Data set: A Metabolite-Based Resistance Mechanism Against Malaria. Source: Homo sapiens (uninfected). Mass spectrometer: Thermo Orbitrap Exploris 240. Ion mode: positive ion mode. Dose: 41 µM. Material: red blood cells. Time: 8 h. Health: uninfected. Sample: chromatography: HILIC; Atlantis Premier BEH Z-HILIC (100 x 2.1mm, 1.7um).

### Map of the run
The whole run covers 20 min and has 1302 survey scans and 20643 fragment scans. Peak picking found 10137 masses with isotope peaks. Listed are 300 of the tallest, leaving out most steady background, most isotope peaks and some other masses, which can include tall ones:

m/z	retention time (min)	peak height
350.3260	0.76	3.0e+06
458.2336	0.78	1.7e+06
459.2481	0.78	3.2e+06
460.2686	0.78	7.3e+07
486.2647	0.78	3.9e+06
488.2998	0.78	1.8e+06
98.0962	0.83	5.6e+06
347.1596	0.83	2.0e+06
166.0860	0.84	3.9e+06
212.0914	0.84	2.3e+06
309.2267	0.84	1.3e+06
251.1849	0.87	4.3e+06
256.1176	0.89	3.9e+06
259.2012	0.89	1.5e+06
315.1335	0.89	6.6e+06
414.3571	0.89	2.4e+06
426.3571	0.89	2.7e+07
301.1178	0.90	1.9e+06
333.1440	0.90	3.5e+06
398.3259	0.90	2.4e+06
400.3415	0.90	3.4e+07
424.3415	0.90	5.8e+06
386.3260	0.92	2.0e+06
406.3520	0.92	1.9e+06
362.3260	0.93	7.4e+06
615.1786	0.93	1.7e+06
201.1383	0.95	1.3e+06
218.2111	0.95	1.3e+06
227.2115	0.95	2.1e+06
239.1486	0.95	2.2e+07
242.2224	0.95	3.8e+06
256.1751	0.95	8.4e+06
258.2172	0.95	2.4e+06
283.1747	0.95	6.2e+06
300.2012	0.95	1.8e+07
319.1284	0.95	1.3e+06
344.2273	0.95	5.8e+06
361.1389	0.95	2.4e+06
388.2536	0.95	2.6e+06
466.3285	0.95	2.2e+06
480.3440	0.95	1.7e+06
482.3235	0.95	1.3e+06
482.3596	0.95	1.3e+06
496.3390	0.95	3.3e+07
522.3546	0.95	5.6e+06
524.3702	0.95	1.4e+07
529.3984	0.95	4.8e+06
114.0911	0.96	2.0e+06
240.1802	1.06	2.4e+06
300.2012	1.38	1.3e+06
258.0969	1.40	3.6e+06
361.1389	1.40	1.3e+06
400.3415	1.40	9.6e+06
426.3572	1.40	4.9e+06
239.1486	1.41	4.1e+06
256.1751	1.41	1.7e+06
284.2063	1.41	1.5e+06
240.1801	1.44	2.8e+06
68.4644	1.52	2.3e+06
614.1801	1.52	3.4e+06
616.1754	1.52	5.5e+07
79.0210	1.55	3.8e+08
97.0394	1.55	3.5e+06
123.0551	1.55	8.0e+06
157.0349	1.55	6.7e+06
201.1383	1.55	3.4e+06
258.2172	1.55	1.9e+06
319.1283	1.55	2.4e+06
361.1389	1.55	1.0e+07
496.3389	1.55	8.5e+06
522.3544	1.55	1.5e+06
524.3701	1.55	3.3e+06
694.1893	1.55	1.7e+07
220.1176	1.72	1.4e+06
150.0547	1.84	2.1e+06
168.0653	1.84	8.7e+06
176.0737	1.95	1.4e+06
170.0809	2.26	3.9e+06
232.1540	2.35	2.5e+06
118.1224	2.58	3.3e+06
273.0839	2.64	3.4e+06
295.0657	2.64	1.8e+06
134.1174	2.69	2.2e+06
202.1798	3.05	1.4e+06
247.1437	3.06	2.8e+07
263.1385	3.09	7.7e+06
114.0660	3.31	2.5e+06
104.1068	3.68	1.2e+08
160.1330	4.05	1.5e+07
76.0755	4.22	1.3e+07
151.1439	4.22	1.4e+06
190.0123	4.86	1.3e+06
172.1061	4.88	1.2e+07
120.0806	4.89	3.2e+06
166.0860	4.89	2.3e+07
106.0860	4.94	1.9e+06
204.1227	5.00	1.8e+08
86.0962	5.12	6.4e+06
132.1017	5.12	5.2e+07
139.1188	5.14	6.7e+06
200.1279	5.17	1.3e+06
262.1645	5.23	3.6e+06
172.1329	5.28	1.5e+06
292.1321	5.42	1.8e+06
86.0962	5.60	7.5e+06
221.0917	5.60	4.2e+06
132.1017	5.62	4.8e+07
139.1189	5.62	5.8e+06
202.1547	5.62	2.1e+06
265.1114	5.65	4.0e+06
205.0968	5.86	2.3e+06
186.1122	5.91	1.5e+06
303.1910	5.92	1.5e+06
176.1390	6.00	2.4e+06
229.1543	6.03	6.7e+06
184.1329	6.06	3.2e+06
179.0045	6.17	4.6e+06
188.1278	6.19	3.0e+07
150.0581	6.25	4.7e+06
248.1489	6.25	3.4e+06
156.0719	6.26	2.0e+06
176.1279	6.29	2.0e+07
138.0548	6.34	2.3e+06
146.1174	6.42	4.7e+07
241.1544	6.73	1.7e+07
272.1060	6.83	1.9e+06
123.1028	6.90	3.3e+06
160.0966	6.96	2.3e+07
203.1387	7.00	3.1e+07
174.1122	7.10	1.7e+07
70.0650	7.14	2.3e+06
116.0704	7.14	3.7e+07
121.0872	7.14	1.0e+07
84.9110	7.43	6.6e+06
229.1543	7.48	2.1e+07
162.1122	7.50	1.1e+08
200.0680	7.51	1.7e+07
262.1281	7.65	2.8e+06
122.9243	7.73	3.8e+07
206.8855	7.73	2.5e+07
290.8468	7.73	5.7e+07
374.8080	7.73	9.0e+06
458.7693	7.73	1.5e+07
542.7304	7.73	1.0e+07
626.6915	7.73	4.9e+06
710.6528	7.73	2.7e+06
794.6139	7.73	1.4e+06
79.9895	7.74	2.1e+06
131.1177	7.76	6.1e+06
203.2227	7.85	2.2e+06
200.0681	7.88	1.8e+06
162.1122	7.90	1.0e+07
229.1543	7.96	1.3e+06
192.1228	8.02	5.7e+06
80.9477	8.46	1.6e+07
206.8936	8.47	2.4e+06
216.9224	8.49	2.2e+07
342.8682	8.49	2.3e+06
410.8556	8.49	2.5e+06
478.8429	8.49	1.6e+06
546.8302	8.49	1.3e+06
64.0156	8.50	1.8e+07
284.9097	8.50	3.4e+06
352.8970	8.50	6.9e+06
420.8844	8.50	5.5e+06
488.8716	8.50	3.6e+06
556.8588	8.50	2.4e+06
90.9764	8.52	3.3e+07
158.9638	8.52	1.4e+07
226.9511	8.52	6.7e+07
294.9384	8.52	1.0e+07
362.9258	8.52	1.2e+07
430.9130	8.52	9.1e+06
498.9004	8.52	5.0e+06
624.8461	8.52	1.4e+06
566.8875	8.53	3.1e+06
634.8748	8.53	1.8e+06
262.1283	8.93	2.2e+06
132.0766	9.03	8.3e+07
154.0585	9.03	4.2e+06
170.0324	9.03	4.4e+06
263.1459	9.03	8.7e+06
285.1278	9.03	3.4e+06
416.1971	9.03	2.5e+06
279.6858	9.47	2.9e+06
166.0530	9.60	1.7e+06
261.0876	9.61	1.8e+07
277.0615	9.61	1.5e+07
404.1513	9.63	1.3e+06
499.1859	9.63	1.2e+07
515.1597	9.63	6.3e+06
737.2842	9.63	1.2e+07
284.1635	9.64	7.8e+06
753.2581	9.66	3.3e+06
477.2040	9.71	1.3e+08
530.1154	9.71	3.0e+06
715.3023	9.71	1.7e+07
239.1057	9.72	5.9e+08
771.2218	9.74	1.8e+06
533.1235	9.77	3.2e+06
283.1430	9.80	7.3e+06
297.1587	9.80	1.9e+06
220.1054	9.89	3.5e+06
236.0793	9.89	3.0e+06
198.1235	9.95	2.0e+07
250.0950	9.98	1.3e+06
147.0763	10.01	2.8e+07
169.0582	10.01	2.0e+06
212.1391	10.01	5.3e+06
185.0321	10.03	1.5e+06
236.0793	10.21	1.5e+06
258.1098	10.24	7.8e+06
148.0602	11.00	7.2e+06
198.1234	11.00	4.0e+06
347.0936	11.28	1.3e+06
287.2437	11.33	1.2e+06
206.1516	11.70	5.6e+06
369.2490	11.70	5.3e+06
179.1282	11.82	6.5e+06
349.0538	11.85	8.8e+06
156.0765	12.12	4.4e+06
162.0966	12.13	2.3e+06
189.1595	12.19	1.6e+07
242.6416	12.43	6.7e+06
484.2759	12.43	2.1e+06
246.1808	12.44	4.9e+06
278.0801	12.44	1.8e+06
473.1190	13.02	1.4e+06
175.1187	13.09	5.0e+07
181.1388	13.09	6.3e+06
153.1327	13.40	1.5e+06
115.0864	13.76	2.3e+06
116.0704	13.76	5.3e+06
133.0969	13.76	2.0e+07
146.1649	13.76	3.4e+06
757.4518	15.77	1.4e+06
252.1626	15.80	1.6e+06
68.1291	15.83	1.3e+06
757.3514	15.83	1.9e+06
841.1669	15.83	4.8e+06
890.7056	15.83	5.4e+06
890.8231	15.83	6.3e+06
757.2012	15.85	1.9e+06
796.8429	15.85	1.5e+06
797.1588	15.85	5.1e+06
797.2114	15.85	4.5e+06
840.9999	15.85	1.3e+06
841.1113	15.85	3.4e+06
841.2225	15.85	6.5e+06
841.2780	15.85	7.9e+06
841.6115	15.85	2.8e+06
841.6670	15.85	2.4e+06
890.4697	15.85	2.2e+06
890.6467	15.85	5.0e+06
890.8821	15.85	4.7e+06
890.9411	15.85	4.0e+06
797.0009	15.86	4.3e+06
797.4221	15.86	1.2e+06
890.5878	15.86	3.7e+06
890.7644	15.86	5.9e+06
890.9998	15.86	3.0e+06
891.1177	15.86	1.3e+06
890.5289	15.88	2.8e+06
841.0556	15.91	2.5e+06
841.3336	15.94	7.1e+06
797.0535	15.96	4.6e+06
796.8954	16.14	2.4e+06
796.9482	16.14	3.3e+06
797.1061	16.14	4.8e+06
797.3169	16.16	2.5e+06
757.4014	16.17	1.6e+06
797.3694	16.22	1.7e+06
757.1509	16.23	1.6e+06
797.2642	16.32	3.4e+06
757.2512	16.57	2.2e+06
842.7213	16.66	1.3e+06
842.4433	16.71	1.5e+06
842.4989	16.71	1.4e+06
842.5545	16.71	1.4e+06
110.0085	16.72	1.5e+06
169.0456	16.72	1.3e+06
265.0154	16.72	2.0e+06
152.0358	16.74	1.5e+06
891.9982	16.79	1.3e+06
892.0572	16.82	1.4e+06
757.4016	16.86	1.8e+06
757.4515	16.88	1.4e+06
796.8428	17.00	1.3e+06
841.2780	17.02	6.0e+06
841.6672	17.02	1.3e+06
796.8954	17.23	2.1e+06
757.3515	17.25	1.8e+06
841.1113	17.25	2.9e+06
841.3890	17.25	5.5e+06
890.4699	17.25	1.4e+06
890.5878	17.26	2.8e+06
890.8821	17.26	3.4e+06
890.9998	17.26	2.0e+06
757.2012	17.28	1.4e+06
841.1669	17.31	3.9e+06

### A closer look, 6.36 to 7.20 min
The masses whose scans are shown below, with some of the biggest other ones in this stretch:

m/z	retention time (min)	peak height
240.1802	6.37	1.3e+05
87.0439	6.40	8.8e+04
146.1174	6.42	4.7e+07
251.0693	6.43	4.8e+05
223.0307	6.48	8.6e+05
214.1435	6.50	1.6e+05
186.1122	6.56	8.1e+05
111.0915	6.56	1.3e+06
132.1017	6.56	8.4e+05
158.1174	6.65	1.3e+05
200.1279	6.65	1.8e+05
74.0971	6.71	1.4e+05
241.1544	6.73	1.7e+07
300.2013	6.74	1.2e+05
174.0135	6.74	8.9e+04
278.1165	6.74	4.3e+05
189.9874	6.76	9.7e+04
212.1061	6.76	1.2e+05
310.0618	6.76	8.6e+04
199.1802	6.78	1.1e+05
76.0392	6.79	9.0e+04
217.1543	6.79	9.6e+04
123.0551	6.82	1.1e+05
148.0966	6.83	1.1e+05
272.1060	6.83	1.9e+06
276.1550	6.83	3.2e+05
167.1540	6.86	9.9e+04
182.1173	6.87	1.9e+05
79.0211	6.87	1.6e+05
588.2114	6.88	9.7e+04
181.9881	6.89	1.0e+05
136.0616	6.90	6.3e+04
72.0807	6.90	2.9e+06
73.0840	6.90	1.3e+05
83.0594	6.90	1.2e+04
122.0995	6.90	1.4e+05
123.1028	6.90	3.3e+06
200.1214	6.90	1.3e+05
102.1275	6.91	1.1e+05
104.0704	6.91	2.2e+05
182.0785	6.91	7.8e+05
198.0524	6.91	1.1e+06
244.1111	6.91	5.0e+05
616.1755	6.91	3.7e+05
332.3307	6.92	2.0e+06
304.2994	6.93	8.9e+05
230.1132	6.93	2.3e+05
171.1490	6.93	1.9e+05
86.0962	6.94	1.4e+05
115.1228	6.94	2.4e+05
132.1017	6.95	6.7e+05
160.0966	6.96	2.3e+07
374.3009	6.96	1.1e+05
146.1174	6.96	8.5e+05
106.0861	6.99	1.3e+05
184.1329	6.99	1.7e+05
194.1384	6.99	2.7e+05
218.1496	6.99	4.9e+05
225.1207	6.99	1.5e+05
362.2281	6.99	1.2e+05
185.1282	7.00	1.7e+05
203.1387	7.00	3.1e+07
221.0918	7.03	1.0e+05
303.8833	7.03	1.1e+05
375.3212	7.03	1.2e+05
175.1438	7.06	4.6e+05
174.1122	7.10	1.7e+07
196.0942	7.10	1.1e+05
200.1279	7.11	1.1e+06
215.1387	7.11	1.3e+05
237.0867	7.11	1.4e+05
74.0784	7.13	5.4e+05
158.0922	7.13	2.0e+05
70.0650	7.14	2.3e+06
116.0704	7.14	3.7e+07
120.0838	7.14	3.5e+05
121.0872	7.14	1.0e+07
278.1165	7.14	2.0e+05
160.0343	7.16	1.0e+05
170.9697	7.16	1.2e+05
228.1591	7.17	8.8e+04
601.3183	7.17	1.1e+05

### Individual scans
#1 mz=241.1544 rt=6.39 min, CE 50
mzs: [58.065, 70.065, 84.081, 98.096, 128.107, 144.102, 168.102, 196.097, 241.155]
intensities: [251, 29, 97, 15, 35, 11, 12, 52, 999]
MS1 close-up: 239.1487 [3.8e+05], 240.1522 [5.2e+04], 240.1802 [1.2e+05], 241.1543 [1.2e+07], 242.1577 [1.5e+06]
The ion is C12H21N2O3+. Class: Carboxylic acids and derivatives.

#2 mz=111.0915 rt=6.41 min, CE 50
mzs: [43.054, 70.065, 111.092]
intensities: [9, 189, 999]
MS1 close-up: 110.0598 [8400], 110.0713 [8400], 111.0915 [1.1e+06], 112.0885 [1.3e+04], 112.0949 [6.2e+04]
The ion is C6H11N2+.

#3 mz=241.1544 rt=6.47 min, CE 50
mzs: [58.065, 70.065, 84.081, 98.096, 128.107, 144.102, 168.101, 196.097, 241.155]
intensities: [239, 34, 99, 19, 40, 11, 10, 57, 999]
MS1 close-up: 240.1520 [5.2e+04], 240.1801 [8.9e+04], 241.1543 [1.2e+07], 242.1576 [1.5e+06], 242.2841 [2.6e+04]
The ion is C12H21N2O3+. Class: Carboxylic acids and derivatives.

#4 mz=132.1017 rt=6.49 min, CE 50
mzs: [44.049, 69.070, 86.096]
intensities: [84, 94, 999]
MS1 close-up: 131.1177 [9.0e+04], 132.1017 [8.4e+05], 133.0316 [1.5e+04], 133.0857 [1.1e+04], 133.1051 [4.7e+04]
The ion is C6H14NO2+. Class: Carboxylic acids and derivatives. Possibly formed in the source.

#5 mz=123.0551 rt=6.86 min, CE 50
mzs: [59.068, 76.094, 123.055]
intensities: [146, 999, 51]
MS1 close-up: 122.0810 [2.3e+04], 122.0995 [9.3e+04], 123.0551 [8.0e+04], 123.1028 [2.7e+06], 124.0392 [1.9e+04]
Best ion formula, uncertain: C6H7N2O+. Some main peaks are unassigned, so the spectrum may be mixed. The spectrum may be mixed.

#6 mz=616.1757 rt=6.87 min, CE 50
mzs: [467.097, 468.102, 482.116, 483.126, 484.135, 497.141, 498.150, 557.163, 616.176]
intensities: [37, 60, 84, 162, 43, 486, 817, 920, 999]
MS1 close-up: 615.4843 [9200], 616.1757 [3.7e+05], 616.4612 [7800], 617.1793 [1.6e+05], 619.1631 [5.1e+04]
Formula candidates: C28H30N3O13+ 0.09.

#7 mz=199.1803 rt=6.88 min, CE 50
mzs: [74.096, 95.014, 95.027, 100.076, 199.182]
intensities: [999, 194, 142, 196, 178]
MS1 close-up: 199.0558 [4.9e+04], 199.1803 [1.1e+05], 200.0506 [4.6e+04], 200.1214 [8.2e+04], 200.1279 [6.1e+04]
C11H23N2O+; most likely C11H22N2O as [M+H]+. No structure assigned. Class: Organic carbonic acids and derivatives.
Chance of each structure for C11H22N2O [M+H]+: 3-cyclohexyl-1,1-diethylurea, CCN(CC)C(=O)NC1CCCCC1, p=0.37; other, p=0.63

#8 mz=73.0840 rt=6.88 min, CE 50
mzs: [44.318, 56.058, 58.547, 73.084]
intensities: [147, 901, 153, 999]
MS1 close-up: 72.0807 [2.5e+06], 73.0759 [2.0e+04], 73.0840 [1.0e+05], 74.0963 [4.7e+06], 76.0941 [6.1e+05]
Neutral losses: NH3 to 56.058. The ion is C4H10N+. The selected precursor is its M+1 isotope peak.

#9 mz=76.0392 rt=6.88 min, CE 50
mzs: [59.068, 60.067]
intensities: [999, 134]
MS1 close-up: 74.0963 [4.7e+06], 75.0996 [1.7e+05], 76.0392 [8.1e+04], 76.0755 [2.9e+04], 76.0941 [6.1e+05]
Best ion formula, uncertain: C2H6NO2+. Some main peaks are unassigned, so the spectrum may be mixed. The spectrum may be mixed.

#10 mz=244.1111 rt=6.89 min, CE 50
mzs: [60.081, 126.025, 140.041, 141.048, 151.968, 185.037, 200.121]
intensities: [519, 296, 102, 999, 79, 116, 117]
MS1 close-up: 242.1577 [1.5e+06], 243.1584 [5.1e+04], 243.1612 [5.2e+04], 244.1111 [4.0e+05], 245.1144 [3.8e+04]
Neutral losses: CO2 to 200.121, C3H9N to 185.037. [M+H]+ of C10H17N3O2S, probably S-methyl-ergothioneine, CSc1ncc(CC(C(=O)[O-])[N+](C)(C)C)[nH]1.
Chance of each structure for C10H17N3O2S [M+H]+: S-methyl-ergothioneine, CSc1ncc(CC(C(=O)[O-])[N+](C)(C)C)[nH]1, p=0.80; other, p=0.20

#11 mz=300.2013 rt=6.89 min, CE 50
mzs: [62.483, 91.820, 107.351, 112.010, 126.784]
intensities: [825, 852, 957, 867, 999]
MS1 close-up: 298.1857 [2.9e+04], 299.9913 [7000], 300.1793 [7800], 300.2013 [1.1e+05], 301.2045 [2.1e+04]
Best ion formula, uncertain: C12H30NO7+. This ion alone may not settle the call. Some main peaks are unassigned, so the spectrum may be mixed.

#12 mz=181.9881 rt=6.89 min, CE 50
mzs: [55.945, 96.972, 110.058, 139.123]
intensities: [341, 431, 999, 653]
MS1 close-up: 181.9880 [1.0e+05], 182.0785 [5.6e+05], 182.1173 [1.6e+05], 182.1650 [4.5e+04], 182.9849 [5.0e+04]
Likely inorganic or metal-containing ion. A better scan would help confirm this. The spectrum may be mixed.

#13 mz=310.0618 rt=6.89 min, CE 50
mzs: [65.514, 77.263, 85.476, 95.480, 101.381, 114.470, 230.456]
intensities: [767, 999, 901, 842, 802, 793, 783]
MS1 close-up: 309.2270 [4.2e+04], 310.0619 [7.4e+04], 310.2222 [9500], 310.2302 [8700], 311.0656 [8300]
The ion is C11H17KN3O3S+. This ion alone may not settle the call. Some main peaks are unassigned, so the spectrum may be mixed.

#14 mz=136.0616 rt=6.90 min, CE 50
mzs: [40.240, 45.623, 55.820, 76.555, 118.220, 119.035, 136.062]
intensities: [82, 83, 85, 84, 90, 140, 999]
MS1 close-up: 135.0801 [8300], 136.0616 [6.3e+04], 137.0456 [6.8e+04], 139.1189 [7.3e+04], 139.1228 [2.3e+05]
Neutral losses: NH3 to 119.035. The ion is C5H6N5+. A better scan would help confirm this.

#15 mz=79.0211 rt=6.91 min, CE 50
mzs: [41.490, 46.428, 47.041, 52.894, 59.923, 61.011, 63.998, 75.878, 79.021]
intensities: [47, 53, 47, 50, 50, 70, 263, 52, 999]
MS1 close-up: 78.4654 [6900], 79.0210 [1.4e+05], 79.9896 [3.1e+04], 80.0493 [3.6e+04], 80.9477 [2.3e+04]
Neutral losses: H2O to 61.011. [M+H]+ of C2H6OS, probably Dimethyl sulfoxide, C[S+](C)[O-]. A better scan would help confirm this.
Chance of each structure for C2H6OS [M+H]+: Dimethyl sulfoxide, C[S+](C)[O-], p=0.73; 2-Mercaptoethanol, OCCS, p=0.11; other, p=0.16

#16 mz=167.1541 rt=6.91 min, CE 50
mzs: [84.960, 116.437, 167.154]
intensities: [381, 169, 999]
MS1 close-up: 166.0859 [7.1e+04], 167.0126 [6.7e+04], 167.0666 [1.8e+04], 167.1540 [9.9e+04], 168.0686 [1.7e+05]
The ion is C10H19N2+. This ion alone may not settle the call. The spectrum may be mixed.

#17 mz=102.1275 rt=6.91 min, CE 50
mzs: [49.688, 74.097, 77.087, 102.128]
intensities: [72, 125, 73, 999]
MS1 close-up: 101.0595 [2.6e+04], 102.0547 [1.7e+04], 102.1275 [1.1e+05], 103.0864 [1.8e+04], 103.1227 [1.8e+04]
Neutral losses: C2H4 to 74.097. The ion is C6H16N+. A better scan would help confirm this.

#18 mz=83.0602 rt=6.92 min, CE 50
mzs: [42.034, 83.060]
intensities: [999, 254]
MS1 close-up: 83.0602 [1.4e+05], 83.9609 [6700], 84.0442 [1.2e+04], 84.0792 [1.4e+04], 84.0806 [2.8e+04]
The ion is C4H7N2+. A better scan would help confirm this.

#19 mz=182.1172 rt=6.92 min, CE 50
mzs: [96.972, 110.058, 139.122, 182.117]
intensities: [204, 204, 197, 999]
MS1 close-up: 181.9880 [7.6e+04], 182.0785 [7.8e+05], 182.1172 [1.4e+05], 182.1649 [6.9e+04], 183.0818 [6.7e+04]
Best ion formula, uncertain: C10H16NO2+. The spectrum may be mixed.

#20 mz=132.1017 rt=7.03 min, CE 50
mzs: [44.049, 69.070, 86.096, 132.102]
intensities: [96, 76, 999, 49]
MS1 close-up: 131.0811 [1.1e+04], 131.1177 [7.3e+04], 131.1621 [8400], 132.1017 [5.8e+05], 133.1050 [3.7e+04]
The ion is C6H14NO2+. Class: Carboxylic acids and derivatives. Possibly formed in the source.

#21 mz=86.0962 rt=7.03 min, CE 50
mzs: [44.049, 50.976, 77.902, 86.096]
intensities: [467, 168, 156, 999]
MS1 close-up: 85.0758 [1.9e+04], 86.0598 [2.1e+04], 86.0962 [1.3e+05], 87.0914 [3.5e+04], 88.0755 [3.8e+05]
The ion is C5H12N+. Possibly formed in the source.

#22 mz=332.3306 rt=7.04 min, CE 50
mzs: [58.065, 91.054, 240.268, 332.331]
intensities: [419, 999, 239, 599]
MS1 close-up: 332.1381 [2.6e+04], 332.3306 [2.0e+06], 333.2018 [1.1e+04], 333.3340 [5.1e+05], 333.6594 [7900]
[M]+ of C23H42N: Benzyl-dimethyl-tetradecylammonium, CCCCCCCCCCCCCC[N+](C)(C)Cc1ccccc1, or an isomer much like it. Class: Benzene and substituted derivatives.

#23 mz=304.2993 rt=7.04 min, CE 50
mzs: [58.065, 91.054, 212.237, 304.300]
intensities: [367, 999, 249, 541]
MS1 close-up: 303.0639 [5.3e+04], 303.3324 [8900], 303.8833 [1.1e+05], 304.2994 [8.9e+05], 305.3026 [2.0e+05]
The ion is C21H38N+. Class: Benzene and substituted derivatives.

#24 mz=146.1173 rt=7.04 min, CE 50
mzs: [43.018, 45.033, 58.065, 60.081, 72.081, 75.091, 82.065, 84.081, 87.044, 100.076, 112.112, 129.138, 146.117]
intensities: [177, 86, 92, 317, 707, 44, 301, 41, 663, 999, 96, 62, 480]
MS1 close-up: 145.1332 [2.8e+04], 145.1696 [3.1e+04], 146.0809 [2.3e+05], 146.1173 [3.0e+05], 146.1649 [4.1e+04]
The ion is C7H16NO2+.

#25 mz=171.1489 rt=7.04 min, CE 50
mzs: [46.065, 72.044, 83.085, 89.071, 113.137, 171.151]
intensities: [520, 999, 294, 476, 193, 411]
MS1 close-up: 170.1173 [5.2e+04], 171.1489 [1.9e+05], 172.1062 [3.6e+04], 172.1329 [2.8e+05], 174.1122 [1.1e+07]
Best structure, with high confidence: 3-Cyclohexyl-1,1-dimethylurea, CN(C)C(=O)NC1CCCCC1 (C9H18N2O, [M+H]+). Class: Organic carbonic acids and derivatives.
Chance of each structure for C9H18N2O [M+H]+: 3-Cyclohexyl-1,1-dimethylurea, CN(C)C(=O)NC1CCCCC1, p=0.91; other, p=0.09

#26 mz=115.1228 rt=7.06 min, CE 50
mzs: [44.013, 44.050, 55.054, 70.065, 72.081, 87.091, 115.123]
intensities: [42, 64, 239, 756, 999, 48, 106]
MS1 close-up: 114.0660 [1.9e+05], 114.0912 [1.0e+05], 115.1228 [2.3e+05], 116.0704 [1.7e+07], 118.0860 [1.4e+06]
C6H15N2+; most likely C6H14N2 as [M+H]+. No structure assigned. Class: Organonitrogen compounds.

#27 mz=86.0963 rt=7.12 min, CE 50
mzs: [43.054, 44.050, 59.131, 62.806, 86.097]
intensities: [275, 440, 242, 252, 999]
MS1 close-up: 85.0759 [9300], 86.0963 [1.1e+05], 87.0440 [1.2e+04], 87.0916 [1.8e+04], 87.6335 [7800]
Neutral losses: C3H6 to 44.050. C5H12N+; most likely C5H11N as [M+H]+. No structure assigned. A better scan would help confirm this.
Chance of each structure for C5H11N [M+H]+: Piperidine, C1CCNCC1, p=0.33; Cyclopentylamine, NC1CCCC1, p=0.03; other, p=0.64

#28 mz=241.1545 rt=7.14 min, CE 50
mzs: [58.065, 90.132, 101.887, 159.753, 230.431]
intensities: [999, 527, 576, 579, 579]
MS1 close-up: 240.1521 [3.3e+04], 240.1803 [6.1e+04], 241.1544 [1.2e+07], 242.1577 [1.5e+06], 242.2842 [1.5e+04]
The ion is C12H21N2O3+. A better scan would help confirm this. Some main peaks are unassigned, so the spectrum may be mixed.

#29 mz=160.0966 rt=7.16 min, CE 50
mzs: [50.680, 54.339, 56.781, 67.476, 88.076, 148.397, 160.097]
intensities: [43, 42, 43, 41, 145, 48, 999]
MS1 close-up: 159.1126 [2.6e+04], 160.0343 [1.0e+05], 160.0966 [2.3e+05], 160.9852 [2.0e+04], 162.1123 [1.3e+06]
The ion is C7H14NO3+. A better scan would help confirm this.

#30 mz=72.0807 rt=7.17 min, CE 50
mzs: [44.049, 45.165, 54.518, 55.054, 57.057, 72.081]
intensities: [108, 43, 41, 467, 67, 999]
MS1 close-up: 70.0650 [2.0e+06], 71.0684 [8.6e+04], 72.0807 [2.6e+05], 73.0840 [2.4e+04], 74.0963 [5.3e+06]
Neutral losses: NH3 to 55.054, C2H4 to 44.049. C4H10N+; most likely C4H9N as [M+H]+. No structure assigned.
Chance of each structure: Pyrrolidine, C1CCNC1 as [M+H]+, p=0.21; 1-amino-2-methylpropan-2-ol, CC(C)(O)CN as [M+H-H2O]+, p=0.05; other, p=0.74

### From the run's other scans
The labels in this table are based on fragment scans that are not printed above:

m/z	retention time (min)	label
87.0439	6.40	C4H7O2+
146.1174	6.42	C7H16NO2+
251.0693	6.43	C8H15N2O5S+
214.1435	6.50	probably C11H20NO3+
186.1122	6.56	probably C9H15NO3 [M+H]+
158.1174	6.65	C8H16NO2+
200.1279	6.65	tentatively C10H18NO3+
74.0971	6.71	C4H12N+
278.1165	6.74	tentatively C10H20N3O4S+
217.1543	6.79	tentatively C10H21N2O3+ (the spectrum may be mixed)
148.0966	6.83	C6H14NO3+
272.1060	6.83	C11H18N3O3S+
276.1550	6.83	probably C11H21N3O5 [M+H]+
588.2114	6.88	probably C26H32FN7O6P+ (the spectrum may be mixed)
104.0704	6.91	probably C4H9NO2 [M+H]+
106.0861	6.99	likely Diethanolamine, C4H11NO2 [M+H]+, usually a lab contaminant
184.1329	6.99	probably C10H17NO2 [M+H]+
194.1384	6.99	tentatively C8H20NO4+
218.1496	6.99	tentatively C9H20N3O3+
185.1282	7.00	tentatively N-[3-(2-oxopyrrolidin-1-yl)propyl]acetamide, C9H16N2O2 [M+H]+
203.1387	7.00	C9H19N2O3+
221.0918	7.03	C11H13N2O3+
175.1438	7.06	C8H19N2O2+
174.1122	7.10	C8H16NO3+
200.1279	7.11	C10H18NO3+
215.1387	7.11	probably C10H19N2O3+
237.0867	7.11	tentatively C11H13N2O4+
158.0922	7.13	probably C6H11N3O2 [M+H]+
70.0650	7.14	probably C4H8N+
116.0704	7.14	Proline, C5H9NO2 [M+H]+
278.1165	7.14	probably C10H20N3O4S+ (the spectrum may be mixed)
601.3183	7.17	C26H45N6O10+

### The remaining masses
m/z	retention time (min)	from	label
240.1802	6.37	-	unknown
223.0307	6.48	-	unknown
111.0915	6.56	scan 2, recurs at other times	C6H11N2+ (perhaps background, or a peak's tail)
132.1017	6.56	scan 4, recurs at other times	C6H14NO2+ (perhaps background, or a peak's tail)
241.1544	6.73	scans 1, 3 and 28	C12H21N2O3+
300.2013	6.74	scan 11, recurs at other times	tentatively C12H30NO7+ (the spectrum may be mixed) (perhaps background, or a peak's tail)
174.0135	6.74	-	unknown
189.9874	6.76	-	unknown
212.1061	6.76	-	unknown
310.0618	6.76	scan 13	probably C11H17KN3O3S+ (the spectrum may be mixed)
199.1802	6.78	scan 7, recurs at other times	probably C11H22N2O [M+H]+ (perhaps background, or a peak's tail)
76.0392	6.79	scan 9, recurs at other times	tentatively C2H6NO2+ (the spectrum may be mixed) (perhaps background, or a peak's tail)
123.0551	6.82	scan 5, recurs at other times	tentatively C6H7N2O+ (the spectrum may be mixed) (perhaps background, or a peak's tail)
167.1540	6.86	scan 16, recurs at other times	probably C10H19N2+ (the spectrum may be mixed) (perhaps background, or a peak's tail)
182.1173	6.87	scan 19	tentatively C10H16NO2+ (the spectrum may be mixed)
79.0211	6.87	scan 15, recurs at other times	likely Dimethyl sulfoxide, C2H6OS [M+H]+, usually a lab contaminant (perhaps background, or a peak's tail)
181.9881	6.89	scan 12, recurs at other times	probably an inorganic or metal-containing ion (perhaps background, or a peak's tail)
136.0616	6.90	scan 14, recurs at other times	probably C5H6N5+ (perhaps background, or a peak's tail)
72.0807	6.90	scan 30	probably C4H9N [M+H]+
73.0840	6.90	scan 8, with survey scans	probably an isotope peak of 72.0807
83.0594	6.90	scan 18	probably C4H7N2+
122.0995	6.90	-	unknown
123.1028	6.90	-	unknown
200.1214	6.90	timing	probably an in-source fragment of the molecule that gives 244.1111 (likely S-methyl-ergothioneine)
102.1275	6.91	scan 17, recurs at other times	probably C6H16N+ (perhaps background, or a peak's tail)
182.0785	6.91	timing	probably [M+Na]+ of the molecule that gives 160.0966 (C7H13NO3)
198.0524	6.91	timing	probably [M+K]+ of the molecule that gives 160.0966 (C7H13NO3)
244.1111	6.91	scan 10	likely S-methyl-ergothioneine, C10H17N3O2S [M+H]+
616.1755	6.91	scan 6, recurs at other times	unknown (perhaps background, or a peak's tail)
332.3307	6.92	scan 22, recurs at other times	Benzyl-dimethyl-tetradecylammonium or an isomer, C23H42N [M]+, usually a lab contaminant (perhaps background, or a peak's tail)
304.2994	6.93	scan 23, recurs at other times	C21H38N+ (perhaps background, or a peak's tail)
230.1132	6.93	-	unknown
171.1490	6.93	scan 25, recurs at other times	3-Cyclohexyl-1,1-dimethylurea, C9H18N2O [M+H]+ (perhaps background, or a peak's tail)
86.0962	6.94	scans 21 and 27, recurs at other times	probably C5H11N [M+H]+ (perhaps background, or a peak's tail)
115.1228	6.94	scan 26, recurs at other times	probably C6H14N2 [M+H]+ (perhaps background, or a peak's tail)
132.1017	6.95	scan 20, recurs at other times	C6H14NO2+ (perhaps background, or a peak's tail)
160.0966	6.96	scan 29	probably C7H14NO3+, which with 182.0785 and 198.0524 fits [M+H]+ of C7H13NO3
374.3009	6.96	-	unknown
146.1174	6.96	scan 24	C7H16NO2+
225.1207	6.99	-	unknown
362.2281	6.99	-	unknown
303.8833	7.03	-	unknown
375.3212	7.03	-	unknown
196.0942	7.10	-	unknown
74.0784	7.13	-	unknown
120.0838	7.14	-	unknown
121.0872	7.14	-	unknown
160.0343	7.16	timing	probably [M+2Na-H]+ of the molecule that gives 116.0704 (Proline)
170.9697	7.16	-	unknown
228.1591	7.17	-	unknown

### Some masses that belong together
- At 6.91 min, 2 masses probably come from one molecule, likely S-methyl-ergothioneine (C10H17N3O2S): 244.1111 [M+H]+ and 200.1214 fragment.
- At 6.96 min, 3 masses probably come from one molecule, C7H13NO3: 160.0966 [M+H]+, 182.0785 [M+Na]+ and 198.0524 [M+K]+.
- At 7.14 min, 2 masses probably come from one molecule, Proline (C5H9NO2): 116.0704 [M+H]+ and 160.0343 [M+2Na-H]+.